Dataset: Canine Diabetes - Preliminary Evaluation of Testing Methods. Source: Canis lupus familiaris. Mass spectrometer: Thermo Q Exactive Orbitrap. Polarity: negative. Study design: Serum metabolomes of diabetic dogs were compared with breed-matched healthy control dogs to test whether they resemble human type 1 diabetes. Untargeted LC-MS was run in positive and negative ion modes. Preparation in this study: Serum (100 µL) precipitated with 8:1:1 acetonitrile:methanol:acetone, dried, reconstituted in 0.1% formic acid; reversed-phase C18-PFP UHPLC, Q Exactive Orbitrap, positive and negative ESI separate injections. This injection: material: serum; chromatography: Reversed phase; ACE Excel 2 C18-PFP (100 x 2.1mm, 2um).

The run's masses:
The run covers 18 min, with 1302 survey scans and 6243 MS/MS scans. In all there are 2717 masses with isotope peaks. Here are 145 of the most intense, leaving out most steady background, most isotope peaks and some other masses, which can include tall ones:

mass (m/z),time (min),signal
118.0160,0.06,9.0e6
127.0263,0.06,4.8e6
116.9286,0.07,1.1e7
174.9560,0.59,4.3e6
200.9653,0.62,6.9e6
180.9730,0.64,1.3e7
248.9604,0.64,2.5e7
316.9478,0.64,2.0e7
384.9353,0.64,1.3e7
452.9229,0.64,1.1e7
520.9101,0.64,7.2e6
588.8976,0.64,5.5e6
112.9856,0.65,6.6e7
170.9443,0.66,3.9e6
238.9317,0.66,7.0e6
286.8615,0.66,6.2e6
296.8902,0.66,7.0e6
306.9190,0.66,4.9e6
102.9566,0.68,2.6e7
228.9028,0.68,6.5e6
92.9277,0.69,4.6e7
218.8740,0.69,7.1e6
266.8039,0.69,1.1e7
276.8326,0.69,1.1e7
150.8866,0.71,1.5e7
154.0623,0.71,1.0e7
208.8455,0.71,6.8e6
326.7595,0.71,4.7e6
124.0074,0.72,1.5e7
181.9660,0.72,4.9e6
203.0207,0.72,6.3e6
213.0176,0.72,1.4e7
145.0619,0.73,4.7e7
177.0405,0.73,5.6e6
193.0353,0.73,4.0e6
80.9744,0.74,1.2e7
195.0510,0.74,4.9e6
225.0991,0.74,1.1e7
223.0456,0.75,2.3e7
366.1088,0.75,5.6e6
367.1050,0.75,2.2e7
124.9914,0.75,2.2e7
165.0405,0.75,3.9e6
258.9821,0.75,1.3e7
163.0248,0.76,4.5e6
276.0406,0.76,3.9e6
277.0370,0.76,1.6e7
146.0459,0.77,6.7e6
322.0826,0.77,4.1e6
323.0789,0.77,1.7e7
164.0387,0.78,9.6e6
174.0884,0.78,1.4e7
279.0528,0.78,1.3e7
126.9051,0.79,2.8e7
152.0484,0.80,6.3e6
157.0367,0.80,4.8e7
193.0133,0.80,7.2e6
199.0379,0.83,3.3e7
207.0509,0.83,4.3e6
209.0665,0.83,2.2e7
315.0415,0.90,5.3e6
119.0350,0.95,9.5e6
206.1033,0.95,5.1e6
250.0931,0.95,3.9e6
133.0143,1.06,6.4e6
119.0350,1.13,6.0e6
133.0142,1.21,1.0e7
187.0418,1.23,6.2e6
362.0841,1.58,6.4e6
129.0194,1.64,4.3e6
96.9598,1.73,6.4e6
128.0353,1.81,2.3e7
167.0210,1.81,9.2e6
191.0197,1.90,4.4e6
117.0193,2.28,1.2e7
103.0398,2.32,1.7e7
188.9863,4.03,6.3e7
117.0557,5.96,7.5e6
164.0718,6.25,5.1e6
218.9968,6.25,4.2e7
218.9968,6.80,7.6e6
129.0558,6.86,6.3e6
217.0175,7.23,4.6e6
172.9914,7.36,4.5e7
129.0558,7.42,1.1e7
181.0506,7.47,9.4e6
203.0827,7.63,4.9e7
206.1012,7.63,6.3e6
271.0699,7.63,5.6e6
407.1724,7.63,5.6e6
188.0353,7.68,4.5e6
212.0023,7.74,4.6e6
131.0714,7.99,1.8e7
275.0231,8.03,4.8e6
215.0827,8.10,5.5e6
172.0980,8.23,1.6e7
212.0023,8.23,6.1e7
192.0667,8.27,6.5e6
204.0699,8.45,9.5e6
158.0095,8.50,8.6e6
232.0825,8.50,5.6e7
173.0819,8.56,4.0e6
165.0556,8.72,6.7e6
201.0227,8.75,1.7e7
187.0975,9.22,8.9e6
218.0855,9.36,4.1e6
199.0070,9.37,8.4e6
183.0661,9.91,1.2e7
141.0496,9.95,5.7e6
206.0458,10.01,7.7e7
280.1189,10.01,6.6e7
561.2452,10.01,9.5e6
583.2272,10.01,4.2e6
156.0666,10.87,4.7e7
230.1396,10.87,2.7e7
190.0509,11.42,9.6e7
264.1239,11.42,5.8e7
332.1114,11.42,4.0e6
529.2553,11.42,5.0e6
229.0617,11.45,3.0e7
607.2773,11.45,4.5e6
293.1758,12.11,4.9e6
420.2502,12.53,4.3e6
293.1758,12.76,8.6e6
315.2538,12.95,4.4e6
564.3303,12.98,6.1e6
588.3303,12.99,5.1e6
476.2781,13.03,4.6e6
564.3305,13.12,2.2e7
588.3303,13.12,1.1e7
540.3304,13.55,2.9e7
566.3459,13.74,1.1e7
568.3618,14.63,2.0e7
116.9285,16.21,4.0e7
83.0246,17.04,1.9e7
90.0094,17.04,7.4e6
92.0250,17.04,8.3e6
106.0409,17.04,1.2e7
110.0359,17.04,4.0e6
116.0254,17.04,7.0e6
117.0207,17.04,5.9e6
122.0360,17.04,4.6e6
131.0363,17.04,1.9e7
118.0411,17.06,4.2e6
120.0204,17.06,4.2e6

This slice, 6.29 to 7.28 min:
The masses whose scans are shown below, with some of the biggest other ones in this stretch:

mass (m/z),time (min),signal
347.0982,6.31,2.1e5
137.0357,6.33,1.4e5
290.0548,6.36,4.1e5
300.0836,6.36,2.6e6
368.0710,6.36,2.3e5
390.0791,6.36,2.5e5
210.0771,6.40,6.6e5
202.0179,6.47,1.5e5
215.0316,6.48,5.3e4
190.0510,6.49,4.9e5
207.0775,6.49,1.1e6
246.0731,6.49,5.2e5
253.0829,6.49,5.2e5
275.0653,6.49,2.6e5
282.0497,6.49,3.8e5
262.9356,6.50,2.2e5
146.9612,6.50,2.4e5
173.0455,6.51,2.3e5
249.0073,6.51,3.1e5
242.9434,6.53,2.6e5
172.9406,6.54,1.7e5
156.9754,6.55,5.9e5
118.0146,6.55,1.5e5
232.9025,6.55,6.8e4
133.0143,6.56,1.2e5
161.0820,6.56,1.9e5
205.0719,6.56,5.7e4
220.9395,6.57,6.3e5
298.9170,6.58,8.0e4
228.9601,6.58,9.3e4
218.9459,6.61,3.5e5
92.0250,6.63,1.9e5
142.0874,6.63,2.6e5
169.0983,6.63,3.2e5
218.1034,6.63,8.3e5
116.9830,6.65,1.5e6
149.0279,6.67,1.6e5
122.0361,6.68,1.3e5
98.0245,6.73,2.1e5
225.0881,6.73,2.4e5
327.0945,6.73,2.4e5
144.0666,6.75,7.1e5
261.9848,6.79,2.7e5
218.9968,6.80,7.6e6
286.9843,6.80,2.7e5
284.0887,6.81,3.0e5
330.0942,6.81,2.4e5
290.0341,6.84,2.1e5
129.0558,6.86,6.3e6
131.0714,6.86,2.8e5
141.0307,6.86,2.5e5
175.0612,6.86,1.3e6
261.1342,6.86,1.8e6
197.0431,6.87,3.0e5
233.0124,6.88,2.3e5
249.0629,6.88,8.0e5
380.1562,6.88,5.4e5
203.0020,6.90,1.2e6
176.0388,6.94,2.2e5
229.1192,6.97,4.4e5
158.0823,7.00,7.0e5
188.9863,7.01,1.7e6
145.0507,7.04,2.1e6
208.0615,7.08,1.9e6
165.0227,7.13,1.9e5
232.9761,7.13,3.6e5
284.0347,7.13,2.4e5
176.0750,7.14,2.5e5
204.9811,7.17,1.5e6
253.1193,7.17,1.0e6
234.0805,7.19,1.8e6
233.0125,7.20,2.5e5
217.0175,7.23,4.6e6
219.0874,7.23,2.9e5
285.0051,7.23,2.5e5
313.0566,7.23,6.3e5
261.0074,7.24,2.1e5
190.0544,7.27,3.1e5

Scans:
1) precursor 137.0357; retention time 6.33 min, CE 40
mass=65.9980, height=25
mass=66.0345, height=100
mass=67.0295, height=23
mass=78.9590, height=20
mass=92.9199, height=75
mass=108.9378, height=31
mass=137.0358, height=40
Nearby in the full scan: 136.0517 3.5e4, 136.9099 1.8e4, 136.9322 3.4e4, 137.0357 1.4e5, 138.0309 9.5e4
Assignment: C6H5N2O2-; most likely C6H6N2O2 as [M-H]-. No structure assigned.
Annotated peaks: 65.9980: C3NO- (loss of C3H5NO) | 66.0345: C4H4N- (loss of C2HNO2) | 67.0295: C3H3N2- (loss of C3H2O2) | 137.0358: precursor

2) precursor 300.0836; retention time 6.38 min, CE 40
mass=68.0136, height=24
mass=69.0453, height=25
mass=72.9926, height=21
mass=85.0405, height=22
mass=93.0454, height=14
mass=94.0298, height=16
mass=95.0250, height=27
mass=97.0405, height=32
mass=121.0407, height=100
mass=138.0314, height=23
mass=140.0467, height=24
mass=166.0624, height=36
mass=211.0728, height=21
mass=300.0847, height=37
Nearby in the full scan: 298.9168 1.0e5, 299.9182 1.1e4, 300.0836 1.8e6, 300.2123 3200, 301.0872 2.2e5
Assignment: The ion is C11H14N3O7-.
Annotated peaks: 68.0136: C3H2NO- | 69.0453: C3H5N2- | 72.9926: C2HO3- | 85.0405: C3H5N2O- | 93.0454: C5H5N2- | 94.0298: C5H4NO- | 95.0250: C4H3N2O- | 97.0405: C4H5N2O- | 121.0407: C6H5N2O- | 138.0314: C5H4N3O2- | 140.0467: C5H6N3O2- | 166.0624: C7H8N3O2- | 211.0728: C9H11N2O4- (loss of C2H3NO3) | 300.0847: precursor

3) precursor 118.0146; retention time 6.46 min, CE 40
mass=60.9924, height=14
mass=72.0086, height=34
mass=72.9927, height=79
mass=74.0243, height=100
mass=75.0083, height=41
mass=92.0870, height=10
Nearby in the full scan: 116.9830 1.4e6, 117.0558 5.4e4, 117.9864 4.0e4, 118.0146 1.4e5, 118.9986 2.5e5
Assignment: The ion is C3H4NO4-.
Annotated peaks: 60.9924: CHO3- (loss of C2H3NO) | 72.0086: C2H2NO2- (loss of CH2O2) | 72.9927: C2HO3- (loss of CH3NO) | 74.0243: C2H4NO2- (loss of CO2) | 75.0083: C2H3O3- (loss of HNCO)

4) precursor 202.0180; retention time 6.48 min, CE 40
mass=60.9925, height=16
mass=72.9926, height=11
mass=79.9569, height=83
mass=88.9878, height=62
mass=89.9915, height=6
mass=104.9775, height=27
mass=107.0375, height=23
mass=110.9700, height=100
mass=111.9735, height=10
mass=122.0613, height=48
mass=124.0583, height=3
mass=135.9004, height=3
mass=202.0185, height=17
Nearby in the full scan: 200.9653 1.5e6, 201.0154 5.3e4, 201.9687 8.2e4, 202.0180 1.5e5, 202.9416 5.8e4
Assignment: Reads as inorganic or metal-containing ion.

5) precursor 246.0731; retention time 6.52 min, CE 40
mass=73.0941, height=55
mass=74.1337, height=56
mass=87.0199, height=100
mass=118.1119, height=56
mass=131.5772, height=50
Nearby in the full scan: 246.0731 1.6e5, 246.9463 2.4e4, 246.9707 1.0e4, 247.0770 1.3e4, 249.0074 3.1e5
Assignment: Ion formula probably C8H12N3O6-. Much of the strong signal is not assigned to this ion.

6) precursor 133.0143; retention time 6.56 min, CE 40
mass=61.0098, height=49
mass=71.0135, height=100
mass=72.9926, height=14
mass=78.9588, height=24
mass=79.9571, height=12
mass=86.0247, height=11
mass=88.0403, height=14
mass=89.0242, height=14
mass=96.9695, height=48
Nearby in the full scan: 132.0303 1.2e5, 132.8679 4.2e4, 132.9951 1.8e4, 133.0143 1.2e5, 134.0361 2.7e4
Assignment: The ion is C4H5O5-.

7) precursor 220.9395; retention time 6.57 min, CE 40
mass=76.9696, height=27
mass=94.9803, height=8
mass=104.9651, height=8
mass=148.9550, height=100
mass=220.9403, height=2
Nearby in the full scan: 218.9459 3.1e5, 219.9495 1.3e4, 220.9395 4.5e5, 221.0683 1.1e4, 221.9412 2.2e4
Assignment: Reads as inorganic or metal-containing ion.

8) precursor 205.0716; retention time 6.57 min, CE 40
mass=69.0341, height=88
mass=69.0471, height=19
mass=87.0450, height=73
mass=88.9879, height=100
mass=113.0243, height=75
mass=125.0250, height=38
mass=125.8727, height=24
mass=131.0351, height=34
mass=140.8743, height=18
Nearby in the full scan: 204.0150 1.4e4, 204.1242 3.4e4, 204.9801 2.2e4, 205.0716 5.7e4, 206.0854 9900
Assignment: The ion is C8H13O6-.
Annotated peaks: 69.0341: C4H5O- | 87.0450: C4H7O2- | 88.9879: C2HO4- | 113.0243: C5H5O3- (loss of C3H8O3) | 125.0250: C6H5O3- | 131.0351: C5H7O4- (loss of C3H6O2)

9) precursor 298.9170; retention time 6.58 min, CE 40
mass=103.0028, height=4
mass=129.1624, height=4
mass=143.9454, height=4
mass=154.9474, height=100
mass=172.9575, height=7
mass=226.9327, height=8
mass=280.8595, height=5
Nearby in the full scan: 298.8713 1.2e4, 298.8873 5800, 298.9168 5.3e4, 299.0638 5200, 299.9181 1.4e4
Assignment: Reads as inorganic or metal-containing ion.

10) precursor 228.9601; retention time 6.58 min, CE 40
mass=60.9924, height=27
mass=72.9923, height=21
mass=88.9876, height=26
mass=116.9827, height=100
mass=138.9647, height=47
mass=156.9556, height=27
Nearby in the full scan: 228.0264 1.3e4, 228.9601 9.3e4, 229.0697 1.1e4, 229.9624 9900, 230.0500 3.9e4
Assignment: Reads as inorganic or metal-containing ion.

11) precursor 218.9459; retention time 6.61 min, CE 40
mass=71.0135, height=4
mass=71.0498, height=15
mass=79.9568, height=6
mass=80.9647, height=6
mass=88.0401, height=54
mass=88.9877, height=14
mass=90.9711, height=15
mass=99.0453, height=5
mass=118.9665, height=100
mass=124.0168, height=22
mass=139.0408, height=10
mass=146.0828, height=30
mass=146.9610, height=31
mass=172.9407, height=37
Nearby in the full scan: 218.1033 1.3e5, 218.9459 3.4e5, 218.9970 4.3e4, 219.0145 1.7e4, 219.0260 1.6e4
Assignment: Reads as inorganic or metal-containing ion.

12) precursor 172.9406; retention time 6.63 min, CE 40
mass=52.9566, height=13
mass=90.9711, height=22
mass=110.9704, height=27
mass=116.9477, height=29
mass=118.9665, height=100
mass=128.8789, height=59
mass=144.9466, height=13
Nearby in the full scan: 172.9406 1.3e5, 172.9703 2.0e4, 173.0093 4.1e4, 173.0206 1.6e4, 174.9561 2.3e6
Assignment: Reads as inorganic or metal-containing ion.

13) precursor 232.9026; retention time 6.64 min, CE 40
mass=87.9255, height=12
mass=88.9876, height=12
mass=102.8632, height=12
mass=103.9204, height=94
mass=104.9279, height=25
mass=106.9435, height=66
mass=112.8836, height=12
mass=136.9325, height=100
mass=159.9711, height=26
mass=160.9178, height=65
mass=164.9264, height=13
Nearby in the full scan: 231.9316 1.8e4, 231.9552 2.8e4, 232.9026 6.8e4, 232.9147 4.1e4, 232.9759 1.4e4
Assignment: Reads as inorganic or metal-containing ion. The spectrum may be mixed.

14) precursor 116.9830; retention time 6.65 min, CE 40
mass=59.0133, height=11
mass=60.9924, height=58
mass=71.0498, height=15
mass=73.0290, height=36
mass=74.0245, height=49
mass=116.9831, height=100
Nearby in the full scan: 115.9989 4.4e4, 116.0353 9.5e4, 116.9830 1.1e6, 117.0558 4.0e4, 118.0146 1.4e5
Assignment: C3HO5-; most likely C3H2O5 as [M-H]-. No structure assigned.

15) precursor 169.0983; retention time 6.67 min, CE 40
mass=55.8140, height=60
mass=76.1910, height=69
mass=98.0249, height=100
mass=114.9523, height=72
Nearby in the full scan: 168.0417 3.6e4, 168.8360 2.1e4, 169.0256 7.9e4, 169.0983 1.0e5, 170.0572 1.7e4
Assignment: The ion is C8H13N2O2-. This scan alone may not settle the call. Much of the strong signal is not assigned to this ion. The spectrum may be mixed.

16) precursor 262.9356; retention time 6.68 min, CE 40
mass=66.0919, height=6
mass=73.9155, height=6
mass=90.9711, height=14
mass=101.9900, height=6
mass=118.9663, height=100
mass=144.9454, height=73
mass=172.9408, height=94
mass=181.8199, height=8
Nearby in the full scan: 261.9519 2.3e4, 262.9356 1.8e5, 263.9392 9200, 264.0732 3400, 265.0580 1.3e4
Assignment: Reads as inorganic or metal-containing ion.

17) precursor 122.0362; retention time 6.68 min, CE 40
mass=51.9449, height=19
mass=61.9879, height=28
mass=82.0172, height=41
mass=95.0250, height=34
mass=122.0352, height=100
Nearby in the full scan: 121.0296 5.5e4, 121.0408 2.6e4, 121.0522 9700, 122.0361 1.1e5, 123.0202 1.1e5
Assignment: Ion formula probably C5H4N3O-. This scan alone may not settle the call.
Annotated peaks: 82.0172: C3H2N2O-• | 95.0250: C4H3N2O- (loss of HCN) | 122.0352: precursor

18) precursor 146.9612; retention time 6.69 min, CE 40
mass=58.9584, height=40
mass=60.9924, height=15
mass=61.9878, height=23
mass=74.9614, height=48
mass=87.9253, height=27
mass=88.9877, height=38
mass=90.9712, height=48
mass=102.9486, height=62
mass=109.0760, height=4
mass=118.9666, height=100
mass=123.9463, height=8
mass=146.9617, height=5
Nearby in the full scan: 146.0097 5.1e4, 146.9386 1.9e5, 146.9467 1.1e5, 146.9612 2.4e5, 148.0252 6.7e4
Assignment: Reads as inorganic or metal-containing ion. The spectrum may be mixed.

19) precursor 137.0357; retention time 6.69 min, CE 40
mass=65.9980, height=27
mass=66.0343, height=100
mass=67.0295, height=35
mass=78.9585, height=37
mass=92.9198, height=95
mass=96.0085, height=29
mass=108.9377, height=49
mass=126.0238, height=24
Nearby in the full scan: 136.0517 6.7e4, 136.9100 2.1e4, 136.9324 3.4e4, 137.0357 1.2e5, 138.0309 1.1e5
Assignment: The ion is C6H5N2O2-.

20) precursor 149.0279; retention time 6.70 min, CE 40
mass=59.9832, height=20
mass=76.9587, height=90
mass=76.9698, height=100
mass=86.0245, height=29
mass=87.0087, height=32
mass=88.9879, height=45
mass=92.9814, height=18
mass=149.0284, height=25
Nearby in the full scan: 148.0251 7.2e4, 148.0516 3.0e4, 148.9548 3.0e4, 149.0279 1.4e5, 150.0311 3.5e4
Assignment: Not annotated.

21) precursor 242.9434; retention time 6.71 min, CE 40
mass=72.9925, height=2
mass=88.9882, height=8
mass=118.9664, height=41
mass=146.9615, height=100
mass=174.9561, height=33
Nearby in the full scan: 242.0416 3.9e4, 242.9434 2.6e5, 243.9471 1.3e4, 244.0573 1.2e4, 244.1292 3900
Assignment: Reads as inorganic or metal-containing ion.

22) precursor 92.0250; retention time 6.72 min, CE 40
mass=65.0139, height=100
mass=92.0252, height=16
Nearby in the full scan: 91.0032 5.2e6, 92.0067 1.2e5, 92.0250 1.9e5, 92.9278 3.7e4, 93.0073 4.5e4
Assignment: C4H2N3-; most likely C4H3N3 as [M-H]-. No structure assigned. Class: Organonitrogen compounds.
Ranked candidates for C4H3N3 [M-H]-: 2-(aminomethylidene)propanedinitrile, N#CC(C#N)=CN (29%) | 2-aminobut-2-enedinitrile, N#CC=C(N)C#N (5%) | 1H-pyrazole-4-carbonitrile, N#Cc1cn[nH]c1 (4%) | none of these (62%)
Annotated peaks: 65.0139: C3HN2- (loss of HCN) | 92.0252: precursor

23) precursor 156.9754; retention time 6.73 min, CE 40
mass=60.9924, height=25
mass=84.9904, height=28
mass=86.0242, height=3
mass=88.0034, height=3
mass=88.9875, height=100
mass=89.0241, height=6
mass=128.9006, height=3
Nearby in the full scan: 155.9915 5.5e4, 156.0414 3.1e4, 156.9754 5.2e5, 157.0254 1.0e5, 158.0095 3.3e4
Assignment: Likely magnesium adduct ion: MgC5H2O3Na-.

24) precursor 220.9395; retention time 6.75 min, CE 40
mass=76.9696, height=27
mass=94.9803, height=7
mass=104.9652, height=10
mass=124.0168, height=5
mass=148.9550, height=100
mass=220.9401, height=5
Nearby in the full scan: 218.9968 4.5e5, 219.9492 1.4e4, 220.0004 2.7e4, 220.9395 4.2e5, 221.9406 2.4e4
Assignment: Reads as inorganic or metal-containing ion.

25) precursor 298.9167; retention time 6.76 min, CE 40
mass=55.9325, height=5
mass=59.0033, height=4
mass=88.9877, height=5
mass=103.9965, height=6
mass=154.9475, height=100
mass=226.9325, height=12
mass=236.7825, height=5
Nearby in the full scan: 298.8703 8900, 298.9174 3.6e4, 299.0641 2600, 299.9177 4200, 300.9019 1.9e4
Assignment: Reads as inorganic or metal-containing ion.

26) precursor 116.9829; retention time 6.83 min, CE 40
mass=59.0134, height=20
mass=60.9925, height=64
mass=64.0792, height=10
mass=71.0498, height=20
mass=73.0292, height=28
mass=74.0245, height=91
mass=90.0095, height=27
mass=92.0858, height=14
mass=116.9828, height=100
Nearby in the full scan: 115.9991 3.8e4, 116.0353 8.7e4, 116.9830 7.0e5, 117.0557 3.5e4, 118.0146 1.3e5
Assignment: C3HO5-; most likely C3H2O5 as [M-H]-. No structure assigned. Much of the strong signal is not assigned to this ion.

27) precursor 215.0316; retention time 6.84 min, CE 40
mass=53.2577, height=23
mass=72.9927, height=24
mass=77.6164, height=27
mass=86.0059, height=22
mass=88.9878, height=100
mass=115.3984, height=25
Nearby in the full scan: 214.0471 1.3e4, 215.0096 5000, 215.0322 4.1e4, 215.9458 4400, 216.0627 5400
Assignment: Ion formula probably C7H7N2O6-. This ion alone may not settle the call.
Annotated peaks: 72.9927: C2HO3- | 88.9878: C2HO4-

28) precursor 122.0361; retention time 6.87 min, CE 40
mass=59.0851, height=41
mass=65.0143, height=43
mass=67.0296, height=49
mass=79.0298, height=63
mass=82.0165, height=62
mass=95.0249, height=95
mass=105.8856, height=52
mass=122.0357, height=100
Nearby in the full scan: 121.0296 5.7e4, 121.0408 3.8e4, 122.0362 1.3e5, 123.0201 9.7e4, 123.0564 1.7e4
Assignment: C5H4N3O-; most likely C5H5N3O as [M-H]-. No structure assigned.
Ranked candidates for C5H5N3O [M-H]-: 2-(2-oxo-1H-imidazol-3-yl)acetonitrile, N#CCn1cc[nH]c1=O (5%) | N#CCc1c[nH]c(=O)[nH]1 (in silico) (4%) | N#CCc1[nH]cnc1O (in silico) (3%) | none of these (88%)
Annotated peaks: 65.0143: C3HN2- (loss of C2H3NO) | 67.0296: C3H3N2- (loss of C2HNO) | 79.0298: C4H3N2- (loss of HNCO) | 82.0165: C3H2N2O-• | 95.0249: C4H3N2O- (loss of HCN) | 122.0357: precursor

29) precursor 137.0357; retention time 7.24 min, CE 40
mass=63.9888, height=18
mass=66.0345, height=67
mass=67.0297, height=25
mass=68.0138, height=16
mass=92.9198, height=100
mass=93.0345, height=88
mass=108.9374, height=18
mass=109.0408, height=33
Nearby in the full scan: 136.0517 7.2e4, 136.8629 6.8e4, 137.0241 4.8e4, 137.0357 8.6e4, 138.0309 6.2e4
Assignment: The ion is C6H5N2O2-. The spectrum may be mixed.

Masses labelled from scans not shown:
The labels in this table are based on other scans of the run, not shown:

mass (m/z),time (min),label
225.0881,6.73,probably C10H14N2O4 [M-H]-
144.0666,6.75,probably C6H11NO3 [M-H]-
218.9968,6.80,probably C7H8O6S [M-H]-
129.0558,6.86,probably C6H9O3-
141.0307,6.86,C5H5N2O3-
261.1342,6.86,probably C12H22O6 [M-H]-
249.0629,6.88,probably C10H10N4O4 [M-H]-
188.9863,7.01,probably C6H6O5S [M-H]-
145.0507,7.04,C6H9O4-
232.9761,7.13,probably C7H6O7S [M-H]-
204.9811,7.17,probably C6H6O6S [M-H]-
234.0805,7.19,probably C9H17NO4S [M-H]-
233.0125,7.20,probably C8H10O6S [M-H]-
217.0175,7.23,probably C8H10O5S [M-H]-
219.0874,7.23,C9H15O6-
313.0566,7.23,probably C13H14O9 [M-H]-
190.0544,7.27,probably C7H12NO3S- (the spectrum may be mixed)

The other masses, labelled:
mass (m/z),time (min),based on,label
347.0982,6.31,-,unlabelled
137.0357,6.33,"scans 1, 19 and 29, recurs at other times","probably C6H6N2O2 [M-H]- (perhaps background, or a peak's tail)"
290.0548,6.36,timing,probably [M+Cl]- of the molecule that gives 300.0836 (C10H13N3O5)
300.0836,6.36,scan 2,"C11H14N3O7-, which with 290.0548 and 368.0710 fits [M+HCOO]- of C10H13N3O5"
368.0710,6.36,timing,probably [M+HCOO+HCOONa]- of the molecule that gives 300.0836 (C10H13N3O5)
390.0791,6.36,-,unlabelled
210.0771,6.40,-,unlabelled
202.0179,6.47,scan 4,probably an inorganic or metal-containing ion
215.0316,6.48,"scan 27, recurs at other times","tentatively C7H7N2O6- (perhaps background, or a peak's tail)"
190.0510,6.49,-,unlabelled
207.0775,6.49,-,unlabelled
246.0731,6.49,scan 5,tentatively C8H12N3O6- (the spectrum may be mixed)
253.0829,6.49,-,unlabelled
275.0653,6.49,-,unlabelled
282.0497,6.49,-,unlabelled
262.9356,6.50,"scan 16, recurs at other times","probably an inorganic or metal-containing ion (perhaps background, or a peak's tail)"
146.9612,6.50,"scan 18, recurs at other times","probably an inorganic or metal-containing ion (perhaps background, or a peak's tail)"
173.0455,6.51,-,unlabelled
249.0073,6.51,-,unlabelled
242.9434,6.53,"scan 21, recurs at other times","probably an inorganic or metal-containing ion (perhaps background, or a peak's tail)"
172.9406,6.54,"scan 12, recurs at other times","probably an inorganic or metal-containing ion (perhaps background, or a peak's tail)"
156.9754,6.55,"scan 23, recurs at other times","probably a magnesium adduct ion (perhaps background, or a peak's tail)"
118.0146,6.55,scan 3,C3H4NO4-
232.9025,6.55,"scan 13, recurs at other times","probably an inorganic or metal-containing ion (perhaps background, or a peak's tail)"
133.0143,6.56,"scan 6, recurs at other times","probably C4H5O5- (perhaps background, or a peak's tail)"
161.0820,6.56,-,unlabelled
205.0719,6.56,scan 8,C8H13O6-
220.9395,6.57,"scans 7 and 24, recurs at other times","probably an inorganic or metal-containing ion (perhaps background, or a peak's tail)"
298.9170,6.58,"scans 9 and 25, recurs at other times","probably an inorganic or metal-containing ion (perhaps background, or a peak's tail)"
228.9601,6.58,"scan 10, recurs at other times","probably an inorganic or metal-containing ion (perhaps background, or a peak's tail)"
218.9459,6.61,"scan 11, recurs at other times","probably an inorganic or metal-containing ion (perhaps background, or a peak's tail)"
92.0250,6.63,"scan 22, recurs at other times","probably C4H3N3 [M-H]- (perhaps background, or a peak's tail)"
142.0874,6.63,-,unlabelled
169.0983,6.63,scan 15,probably C8H13N2O2- (the spectrum may be mixed)
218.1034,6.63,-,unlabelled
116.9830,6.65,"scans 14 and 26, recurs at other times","probably C3H2O5 [M-H]- (perhaps background, or a peak's tail)"
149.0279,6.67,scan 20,unlabelled
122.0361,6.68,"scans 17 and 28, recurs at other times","probably C5H5N3O [M-H]- (perhaps background, or a peak's tail)"
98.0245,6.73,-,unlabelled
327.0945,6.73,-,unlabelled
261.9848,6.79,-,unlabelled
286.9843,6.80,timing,probably [M-H+HCOONa]- of the molecule that gives 218.9968 (C7H8O6S)
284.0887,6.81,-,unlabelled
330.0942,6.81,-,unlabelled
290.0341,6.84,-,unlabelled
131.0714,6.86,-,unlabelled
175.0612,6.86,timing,probably [M+HCOO]- of the molecule that gives 129.0558 (C6H10O3)
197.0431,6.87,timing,probably [M-H+HCOONa]- of the molecule that gives 129.0558 (C6H10O3)
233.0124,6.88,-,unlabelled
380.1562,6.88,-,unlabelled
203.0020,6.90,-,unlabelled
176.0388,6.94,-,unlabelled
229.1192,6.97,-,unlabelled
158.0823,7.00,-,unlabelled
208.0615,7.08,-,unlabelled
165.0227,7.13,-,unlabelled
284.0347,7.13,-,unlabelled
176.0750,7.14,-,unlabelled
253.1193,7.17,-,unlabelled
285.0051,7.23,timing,probably [M-H+HCOONa]- of the molecule that gives 217.0175 (C8H10O5S)
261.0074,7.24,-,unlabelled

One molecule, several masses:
- At 6.36 min, 3 masses probably come from one molecule, C10H13N3O5: 300.0836 [M+HCOO]-, 290.0548 [M+Cl]- and 368.0710 [M+HCOO+HCOONa]-.
- At 6.80 min, 2 masses probably come from one molecule, C7H8O6S: 218.9968 [M-H]- and 286.9843 [M-H+HCOONa]-.
- At 6.86 min, 3 masses probably come from one molecule, C6H10O3: 129.0558 [M-H]-, 175.0612 [M+HCOO]- and 197.0431 [M-H+HCOONa]-.
- At 7.23 min, 2 masses probably come from one molecule, C8H10O5S: 217.0175 [M-H]- and 285.0051 [M-H+HCOONa]-.